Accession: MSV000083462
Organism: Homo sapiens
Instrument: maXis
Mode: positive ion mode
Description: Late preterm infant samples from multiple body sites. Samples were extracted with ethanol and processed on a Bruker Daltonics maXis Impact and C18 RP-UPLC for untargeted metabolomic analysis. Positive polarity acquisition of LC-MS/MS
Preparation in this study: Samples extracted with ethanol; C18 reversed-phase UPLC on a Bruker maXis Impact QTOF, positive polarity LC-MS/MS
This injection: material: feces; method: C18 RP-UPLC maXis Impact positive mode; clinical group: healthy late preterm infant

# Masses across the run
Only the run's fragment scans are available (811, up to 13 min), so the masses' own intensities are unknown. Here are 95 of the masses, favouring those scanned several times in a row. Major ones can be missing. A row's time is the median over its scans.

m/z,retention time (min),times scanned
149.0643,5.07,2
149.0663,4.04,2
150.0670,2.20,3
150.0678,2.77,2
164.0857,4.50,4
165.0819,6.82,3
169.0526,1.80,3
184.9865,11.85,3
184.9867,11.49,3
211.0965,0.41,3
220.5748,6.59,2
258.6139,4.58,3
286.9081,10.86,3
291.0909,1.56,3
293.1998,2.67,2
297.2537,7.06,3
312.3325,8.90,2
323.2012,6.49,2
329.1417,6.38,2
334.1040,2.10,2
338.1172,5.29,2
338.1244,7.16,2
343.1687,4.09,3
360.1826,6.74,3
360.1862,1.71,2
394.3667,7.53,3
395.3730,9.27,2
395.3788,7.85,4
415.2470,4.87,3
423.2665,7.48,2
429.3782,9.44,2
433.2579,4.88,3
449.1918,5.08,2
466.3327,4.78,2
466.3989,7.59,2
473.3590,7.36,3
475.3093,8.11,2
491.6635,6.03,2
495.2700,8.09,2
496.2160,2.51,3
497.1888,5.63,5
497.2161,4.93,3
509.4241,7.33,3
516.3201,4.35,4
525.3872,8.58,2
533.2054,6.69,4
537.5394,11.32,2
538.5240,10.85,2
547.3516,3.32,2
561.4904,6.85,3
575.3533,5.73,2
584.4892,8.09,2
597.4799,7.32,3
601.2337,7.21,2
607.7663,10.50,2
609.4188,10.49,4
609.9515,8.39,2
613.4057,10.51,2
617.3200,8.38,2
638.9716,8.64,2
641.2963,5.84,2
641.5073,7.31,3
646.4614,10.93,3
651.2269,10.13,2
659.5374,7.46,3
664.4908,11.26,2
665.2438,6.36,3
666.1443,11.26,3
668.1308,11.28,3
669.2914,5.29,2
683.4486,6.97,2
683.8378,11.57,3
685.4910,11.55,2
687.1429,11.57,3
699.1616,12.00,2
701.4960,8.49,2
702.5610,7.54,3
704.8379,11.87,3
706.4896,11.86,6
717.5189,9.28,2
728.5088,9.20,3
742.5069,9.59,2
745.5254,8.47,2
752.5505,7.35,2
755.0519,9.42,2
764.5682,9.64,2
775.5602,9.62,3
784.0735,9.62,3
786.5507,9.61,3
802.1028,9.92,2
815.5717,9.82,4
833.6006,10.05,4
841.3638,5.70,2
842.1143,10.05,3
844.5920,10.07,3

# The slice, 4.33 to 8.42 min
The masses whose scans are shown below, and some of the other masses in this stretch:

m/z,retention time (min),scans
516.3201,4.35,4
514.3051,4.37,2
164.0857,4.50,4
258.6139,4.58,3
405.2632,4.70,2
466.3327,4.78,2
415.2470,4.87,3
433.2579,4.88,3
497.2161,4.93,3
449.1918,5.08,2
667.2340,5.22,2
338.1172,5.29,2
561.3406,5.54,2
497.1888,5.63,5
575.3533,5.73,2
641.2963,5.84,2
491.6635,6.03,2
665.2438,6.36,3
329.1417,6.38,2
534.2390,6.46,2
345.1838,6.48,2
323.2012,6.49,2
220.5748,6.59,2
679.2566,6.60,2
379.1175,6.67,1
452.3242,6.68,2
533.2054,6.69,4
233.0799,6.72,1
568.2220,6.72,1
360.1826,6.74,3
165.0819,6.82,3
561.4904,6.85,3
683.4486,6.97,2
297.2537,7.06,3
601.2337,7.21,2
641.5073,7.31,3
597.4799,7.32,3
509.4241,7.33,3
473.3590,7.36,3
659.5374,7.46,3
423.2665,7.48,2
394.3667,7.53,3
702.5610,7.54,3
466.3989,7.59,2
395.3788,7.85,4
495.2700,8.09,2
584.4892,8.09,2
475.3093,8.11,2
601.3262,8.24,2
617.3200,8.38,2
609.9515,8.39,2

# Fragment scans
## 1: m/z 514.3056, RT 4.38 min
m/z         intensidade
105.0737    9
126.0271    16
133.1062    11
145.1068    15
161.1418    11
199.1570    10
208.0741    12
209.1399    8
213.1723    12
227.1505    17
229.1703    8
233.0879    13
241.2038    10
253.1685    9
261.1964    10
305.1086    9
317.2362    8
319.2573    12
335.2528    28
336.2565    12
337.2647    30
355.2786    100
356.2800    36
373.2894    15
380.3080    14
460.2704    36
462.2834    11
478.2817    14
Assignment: Mass differences fit 2 H2O to 478.2817, 3 H2O to 460.2704, C2H8NO4P to 373.2894. Low-mass fragments fit 161.1418 C6H17N4O+. No formula scored well. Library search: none.

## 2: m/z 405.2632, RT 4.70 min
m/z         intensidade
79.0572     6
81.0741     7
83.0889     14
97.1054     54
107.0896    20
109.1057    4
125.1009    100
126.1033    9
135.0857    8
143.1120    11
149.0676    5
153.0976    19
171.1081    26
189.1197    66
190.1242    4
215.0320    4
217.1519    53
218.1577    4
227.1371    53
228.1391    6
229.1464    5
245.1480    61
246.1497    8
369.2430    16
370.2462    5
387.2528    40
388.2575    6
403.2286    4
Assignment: Ion formula C24H37O5+; adduct and structure open. This scan alone may not settle the call. Some main peaks are unassigned, so the spectrum may be mixed.

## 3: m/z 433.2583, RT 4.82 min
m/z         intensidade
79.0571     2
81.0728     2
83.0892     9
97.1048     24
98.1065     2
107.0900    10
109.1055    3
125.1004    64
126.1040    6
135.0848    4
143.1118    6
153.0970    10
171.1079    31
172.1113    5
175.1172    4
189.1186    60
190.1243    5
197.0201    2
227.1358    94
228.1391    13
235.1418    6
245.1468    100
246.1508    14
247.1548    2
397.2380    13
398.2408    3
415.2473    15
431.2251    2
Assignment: Mass differences fit H2O to 415.2473, 2 H2O to 397.2380. No formula scored well. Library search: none.

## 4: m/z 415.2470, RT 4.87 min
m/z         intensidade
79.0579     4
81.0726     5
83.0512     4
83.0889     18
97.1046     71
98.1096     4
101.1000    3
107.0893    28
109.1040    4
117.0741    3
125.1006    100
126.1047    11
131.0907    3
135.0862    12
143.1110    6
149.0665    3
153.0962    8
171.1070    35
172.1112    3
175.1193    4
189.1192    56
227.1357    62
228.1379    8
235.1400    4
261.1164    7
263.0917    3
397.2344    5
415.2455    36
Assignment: Tentative composition C23H36NaO5+. This ion alone may not settle the call. Some main peaks are unassigned, so the spectrum may be mixed.

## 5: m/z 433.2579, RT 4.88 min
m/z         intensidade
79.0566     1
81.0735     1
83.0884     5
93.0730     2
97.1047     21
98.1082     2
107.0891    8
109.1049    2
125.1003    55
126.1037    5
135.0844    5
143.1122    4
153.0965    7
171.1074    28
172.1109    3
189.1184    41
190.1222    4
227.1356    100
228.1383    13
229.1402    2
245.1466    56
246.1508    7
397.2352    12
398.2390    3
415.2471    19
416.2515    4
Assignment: Mass differences fit H2O to 415.2471, 2 H2O to 397.2352. No formula scored well. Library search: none.

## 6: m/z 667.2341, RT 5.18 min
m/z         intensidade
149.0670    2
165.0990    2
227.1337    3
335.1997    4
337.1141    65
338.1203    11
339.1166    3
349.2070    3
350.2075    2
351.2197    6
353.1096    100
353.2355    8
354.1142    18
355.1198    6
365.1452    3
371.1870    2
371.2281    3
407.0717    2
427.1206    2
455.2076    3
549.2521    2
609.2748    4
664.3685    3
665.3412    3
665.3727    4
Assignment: Formula candidates: C30H39N2O15+, score 0.09. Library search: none.

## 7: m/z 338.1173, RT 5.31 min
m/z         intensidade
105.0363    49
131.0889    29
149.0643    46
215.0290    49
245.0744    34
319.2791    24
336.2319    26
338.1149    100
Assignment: Tentative composition C16H15F2N5Na+. This scan alone may not settle the call.
Fragment ions:
  149.0643 C4H7F2N4+

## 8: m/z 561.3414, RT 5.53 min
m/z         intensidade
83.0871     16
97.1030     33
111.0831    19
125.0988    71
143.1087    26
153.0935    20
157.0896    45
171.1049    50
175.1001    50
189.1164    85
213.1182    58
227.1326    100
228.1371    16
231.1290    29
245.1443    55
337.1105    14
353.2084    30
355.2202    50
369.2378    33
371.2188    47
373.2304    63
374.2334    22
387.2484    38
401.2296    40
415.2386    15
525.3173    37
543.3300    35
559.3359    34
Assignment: Mass differences fit H2O to 543.3300, 2 H2O to 525.3173. Low-mass fragments fit 143.1087 C8H15O2+, 97.1030 C7H13+, 83.0871 C6H11+. No formula scored well. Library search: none.

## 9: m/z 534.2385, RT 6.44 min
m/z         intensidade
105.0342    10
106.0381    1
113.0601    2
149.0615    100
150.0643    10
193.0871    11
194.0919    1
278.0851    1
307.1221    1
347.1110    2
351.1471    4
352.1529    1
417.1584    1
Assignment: C27H36NO10+; most likely C27H32O10 as [M+NH4]+. No structure assigned. Class: Benzene and substituted derivatives. This scan alone may not settle the call.
Fragment ions:
  105.0342 C7H5O+
  149.0615 C9H9O2+
  193.0871 C11H13O3+
Chance of each structure for C27H32O10 [M+NH4]+:
  O=C(CCCC(=O)OCCOCCOC(=O)c1ccccc1)OCCOCCOC(=O)c1ccccc1 (in silico): 0.13
  CC(CC(=O)OCCOCCOC(=O)c1ccccc1)C(=O)OCCOCCOC(=O)c1ccccc1 (in silico): 0.03
  something else: 0.84

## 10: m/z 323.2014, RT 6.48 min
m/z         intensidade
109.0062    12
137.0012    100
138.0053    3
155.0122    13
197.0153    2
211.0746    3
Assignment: Likely butyl 3-dibutoxyphosphorylpropanoate, CCCCOC(=O)CCP(=O)(OCCCC)OCCCC (C15H31O5P, [M+H]+). Class: Organic phosphonic acids and derivatives.
Fragment ions:
  109.0062 C2H6O3P+
  137.0012 C3H6O4P+
Chance of each structure for C15H31O5P [M+H]+:
  butyl 3-dibutoxyphosphorylpropanoate, CCCCOC(=O)CCP(=O)(OCCCC)OCCCC: 0.72
  something else: 0.28

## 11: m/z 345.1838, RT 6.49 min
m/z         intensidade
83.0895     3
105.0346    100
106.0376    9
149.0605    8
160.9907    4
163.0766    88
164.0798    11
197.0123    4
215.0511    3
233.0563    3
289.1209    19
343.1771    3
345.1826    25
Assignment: Appears at about the same time as scan 10, and together they fit one molecule, C15H31O5P, as [M+H]+ there and [M+Na]+ here. So this ion is probably C15H31NaO5P+.
Fragment ions:
  105.0346 C7H5O+
  149.0605 C9H9O2+
  163.0766 C10H11O2+
  289.1209 C11H23NaO5P+ (C4H8 lost)
Chance of each structure for C15H31O5P [M+Na]+:
  butyl 3-dibutoxyphosphorylpropanoate, CCCCOC(=O)CCP(=O)(OCCCC)OCCCC: 0.29
  butyl 2-dibutoxyphosphorylpropanoate, CCCCOC(=O)C(C)P(=O)(OCCCC)OCCCC: 0.04
  something else: 0.67

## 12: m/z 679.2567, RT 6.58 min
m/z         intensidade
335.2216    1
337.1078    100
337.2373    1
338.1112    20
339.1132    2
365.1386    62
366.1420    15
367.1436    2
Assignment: Tentative composition C38H40NaO10+. This ion alone may not settle the call.

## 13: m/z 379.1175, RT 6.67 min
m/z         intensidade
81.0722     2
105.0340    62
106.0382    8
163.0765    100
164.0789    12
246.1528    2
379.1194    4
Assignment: C20H20NaO6+; most likely C20H20O6 as [M+Na]+. No structure assigned. Class: Benzene and substituted derivatives.
Fragment ions:
  105.0340 C7H5O+
  163.0765 C10H11O2+
  379.1194 C20H20NaO6+ (precursor)
Chance of each structure for C20H20O6 [M+Na]+:
  CC(COC(=O)C(C)OC(=O)c1ccccc1)OC(=O)c1ccccc1 (in silico): 0.06
  CC(COC(=O)c1ccccc1)OC(=O)C(C)OC(=O)c1ccccc1 (in silico): 0.04
  something else: 0.90

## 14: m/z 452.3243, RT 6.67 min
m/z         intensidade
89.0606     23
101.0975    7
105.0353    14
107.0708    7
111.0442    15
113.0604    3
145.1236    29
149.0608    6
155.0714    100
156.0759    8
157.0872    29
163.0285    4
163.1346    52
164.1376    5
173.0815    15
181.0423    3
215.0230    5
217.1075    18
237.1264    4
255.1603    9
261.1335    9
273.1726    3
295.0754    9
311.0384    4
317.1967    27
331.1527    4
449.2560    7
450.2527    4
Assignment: Tentatively Bis[2-(2-butoxyethoxy)ethyl] hexandioate, CCCCOCCOCCOC(=O)CCCCC(=O)OCCOCCOCCCC (C22H42O8, [M+NH4]+).
Fragment ions:
  89.0606 C4H9O2+
  101.0975 C6H13O+
  105.0353 C7H5O+
  107.0708 C4H11O3+
  111.0442 C6H7O2+
  145.1236 C8H17O2+
  149.0608 C9H9O2+
  155.0714 C8H11O3+
  157.0872 C8H13O3+
  163.1346 C8H19O3+
  173.0815 C8H13O4+
  217.1075 C10H17O5+
Chance of each structure for C22H42O8 [M+NH4]+:
  Bis[2-(2-butoxyethoxy)ethyl] hexandioate, CCCCOCCOCCOC(=O)CCCCC(=O)OCCOCCOCCCC: 0.67
  bis[2-[2-(2-methylpropoxy)ethoxy]ethyl] hexanedioate, CC(C)COCCOCCOC(=O)CCCCC(=O)OCCOCCOCC(C)C: 0.05
  something else: 0.28

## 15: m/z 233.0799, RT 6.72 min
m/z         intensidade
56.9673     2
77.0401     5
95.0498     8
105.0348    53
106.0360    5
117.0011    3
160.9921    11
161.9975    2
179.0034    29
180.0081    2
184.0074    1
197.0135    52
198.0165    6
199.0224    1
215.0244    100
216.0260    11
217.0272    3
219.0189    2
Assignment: Ion formula C11H14NaO4+; adduct and structure open. This ion alone may not settle the call. Some main peaks are unassigned, so the spectrum may be mixed.

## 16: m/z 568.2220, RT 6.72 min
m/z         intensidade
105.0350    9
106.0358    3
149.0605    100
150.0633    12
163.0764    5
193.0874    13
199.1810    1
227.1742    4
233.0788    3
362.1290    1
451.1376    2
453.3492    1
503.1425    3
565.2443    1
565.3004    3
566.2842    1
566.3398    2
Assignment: C30H34NO10+; most likely C30H30O10 as [M+NH4]+. No structure assigned. Class: Benzene and substituted derivatives. This scan alone may not settle the call.
Fragment ions:
  105.0350 C7H5O+
  149.0605 C9H9O2+
  163.0764 C10H11O2+
  193.0874 C11H13O3+
Chance of each structure for C30H30O10 [M+NH4]+:
  O=C(OCCOCCOC(=O)c1ccccc1C(=O)OCCOCCOC(=O)c1ccccc1)c1ccccc1 (in silico): 0.12
  O=C(OCCOCCOC(=O)c1ccc(C(=O)OCCOCCOC(=O)c2ccccc2)cc1)c1ccccc1 (in silico): 0.05
  something else: 0.83

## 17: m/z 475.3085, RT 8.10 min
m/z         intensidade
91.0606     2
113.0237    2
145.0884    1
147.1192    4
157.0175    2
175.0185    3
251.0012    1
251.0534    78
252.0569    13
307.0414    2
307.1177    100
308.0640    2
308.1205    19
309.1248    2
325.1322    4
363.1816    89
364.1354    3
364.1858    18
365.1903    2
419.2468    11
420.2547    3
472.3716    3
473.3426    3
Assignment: Mass differences fit C4H8 to 419.2468. Formula candidates: C28H43O6+, score 0.27. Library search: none.

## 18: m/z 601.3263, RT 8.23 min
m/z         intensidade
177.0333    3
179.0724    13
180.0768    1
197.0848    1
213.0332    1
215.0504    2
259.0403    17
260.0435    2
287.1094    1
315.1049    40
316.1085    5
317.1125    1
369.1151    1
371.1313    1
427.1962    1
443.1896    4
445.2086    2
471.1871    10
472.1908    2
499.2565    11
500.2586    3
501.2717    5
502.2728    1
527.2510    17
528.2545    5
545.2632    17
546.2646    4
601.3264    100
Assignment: Mass differences fit C4H8 to 545.2632. Formula candidates: C30H49O12+, score 0.09. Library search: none.

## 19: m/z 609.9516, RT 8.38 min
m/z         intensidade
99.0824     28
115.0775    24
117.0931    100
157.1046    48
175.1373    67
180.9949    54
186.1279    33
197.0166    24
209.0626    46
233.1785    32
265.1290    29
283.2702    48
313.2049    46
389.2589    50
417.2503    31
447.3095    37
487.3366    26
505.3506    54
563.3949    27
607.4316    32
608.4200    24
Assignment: Low-mass fragments fit 117.0931 C6H13O2+, 99.0824 C6H11O+. No formula scored well. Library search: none.

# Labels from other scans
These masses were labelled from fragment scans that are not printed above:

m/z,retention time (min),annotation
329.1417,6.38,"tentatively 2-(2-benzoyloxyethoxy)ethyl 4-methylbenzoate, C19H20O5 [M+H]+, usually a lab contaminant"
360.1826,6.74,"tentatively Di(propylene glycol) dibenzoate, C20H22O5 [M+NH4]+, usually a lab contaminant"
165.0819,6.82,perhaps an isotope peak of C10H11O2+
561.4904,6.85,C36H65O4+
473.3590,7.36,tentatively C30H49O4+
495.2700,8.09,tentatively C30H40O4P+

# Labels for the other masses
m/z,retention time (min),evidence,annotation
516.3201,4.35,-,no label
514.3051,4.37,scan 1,no label
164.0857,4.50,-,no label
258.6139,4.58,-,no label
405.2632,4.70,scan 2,probably C24H37O5+ (the spectrum may be mixed)
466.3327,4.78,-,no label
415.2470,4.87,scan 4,tentatively C23H36NaO5+ (the spectrum may be mixed)
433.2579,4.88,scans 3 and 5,no label
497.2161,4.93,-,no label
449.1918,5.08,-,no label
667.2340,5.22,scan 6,no label
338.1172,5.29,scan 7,tentatively C16H15F2N5Na+
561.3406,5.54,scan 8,no label
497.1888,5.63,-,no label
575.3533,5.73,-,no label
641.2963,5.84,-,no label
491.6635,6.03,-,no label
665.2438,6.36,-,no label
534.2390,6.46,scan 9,probably C27H32O10 [M+NH4]+
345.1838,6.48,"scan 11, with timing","probably [M+Na]+ of the molecule that gives 323.2012 (likely butyl 3-dibutoxyphosphorylpropanoate), usually a lab contaminant"
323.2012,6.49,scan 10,"likely butyl 3-dibutoxyphosphorylpropanoate, C15H31O5P [M+H]+, usually a lab contaminant"
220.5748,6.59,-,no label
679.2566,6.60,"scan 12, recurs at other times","tentatively C38H40NaO10+ (perhaps background, or a peak's tail)"
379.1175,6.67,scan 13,probably C20H20O6 [M+Na]+
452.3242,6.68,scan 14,"tentatively Bis[2-(2-butoxyethoxy)ethyl] hexandioate, C22H42O8 [M+NH4]+, usually a lab contaminant"
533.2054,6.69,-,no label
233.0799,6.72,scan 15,probably C11H14NaO4+ (the spectrum may be mixed)
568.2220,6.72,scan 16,probably C30H30O10 [M+NH4]+
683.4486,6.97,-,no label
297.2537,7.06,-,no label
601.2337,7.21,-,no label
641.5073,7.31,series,"likely a PEG-type polymer or detergent, one of a series 44.026 Da apart in neutral mass"
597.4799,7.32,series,"likely a PEG-type polymer or detergent, one of a series 44.026 Da apart in neutral mass"
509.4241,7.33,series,"likely a PEG-type polymer or detergent, one of a series 44.026 Da apart in neutral mass"
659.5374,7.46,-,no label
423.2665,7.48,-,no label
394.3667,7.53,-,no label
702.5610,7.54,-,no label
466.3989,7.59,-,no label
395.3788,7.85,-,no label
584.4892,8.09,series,"likely a PEG-type polymer or detergent, one of a series 44.026 Da apart in neutral mass"
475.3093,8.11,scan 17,no label
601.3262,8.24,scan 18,no label
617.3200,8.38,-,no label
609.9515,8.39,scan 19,no label

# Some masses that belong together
- At 6.49 min, 2 masses probably come from one molecule, likely butyl 3-dibutoxyphosphorylpropanoate (C15H31O5P), usually a lab contaminant: 323.2012 [M+H]+ and 345.1838 [M+Na]+.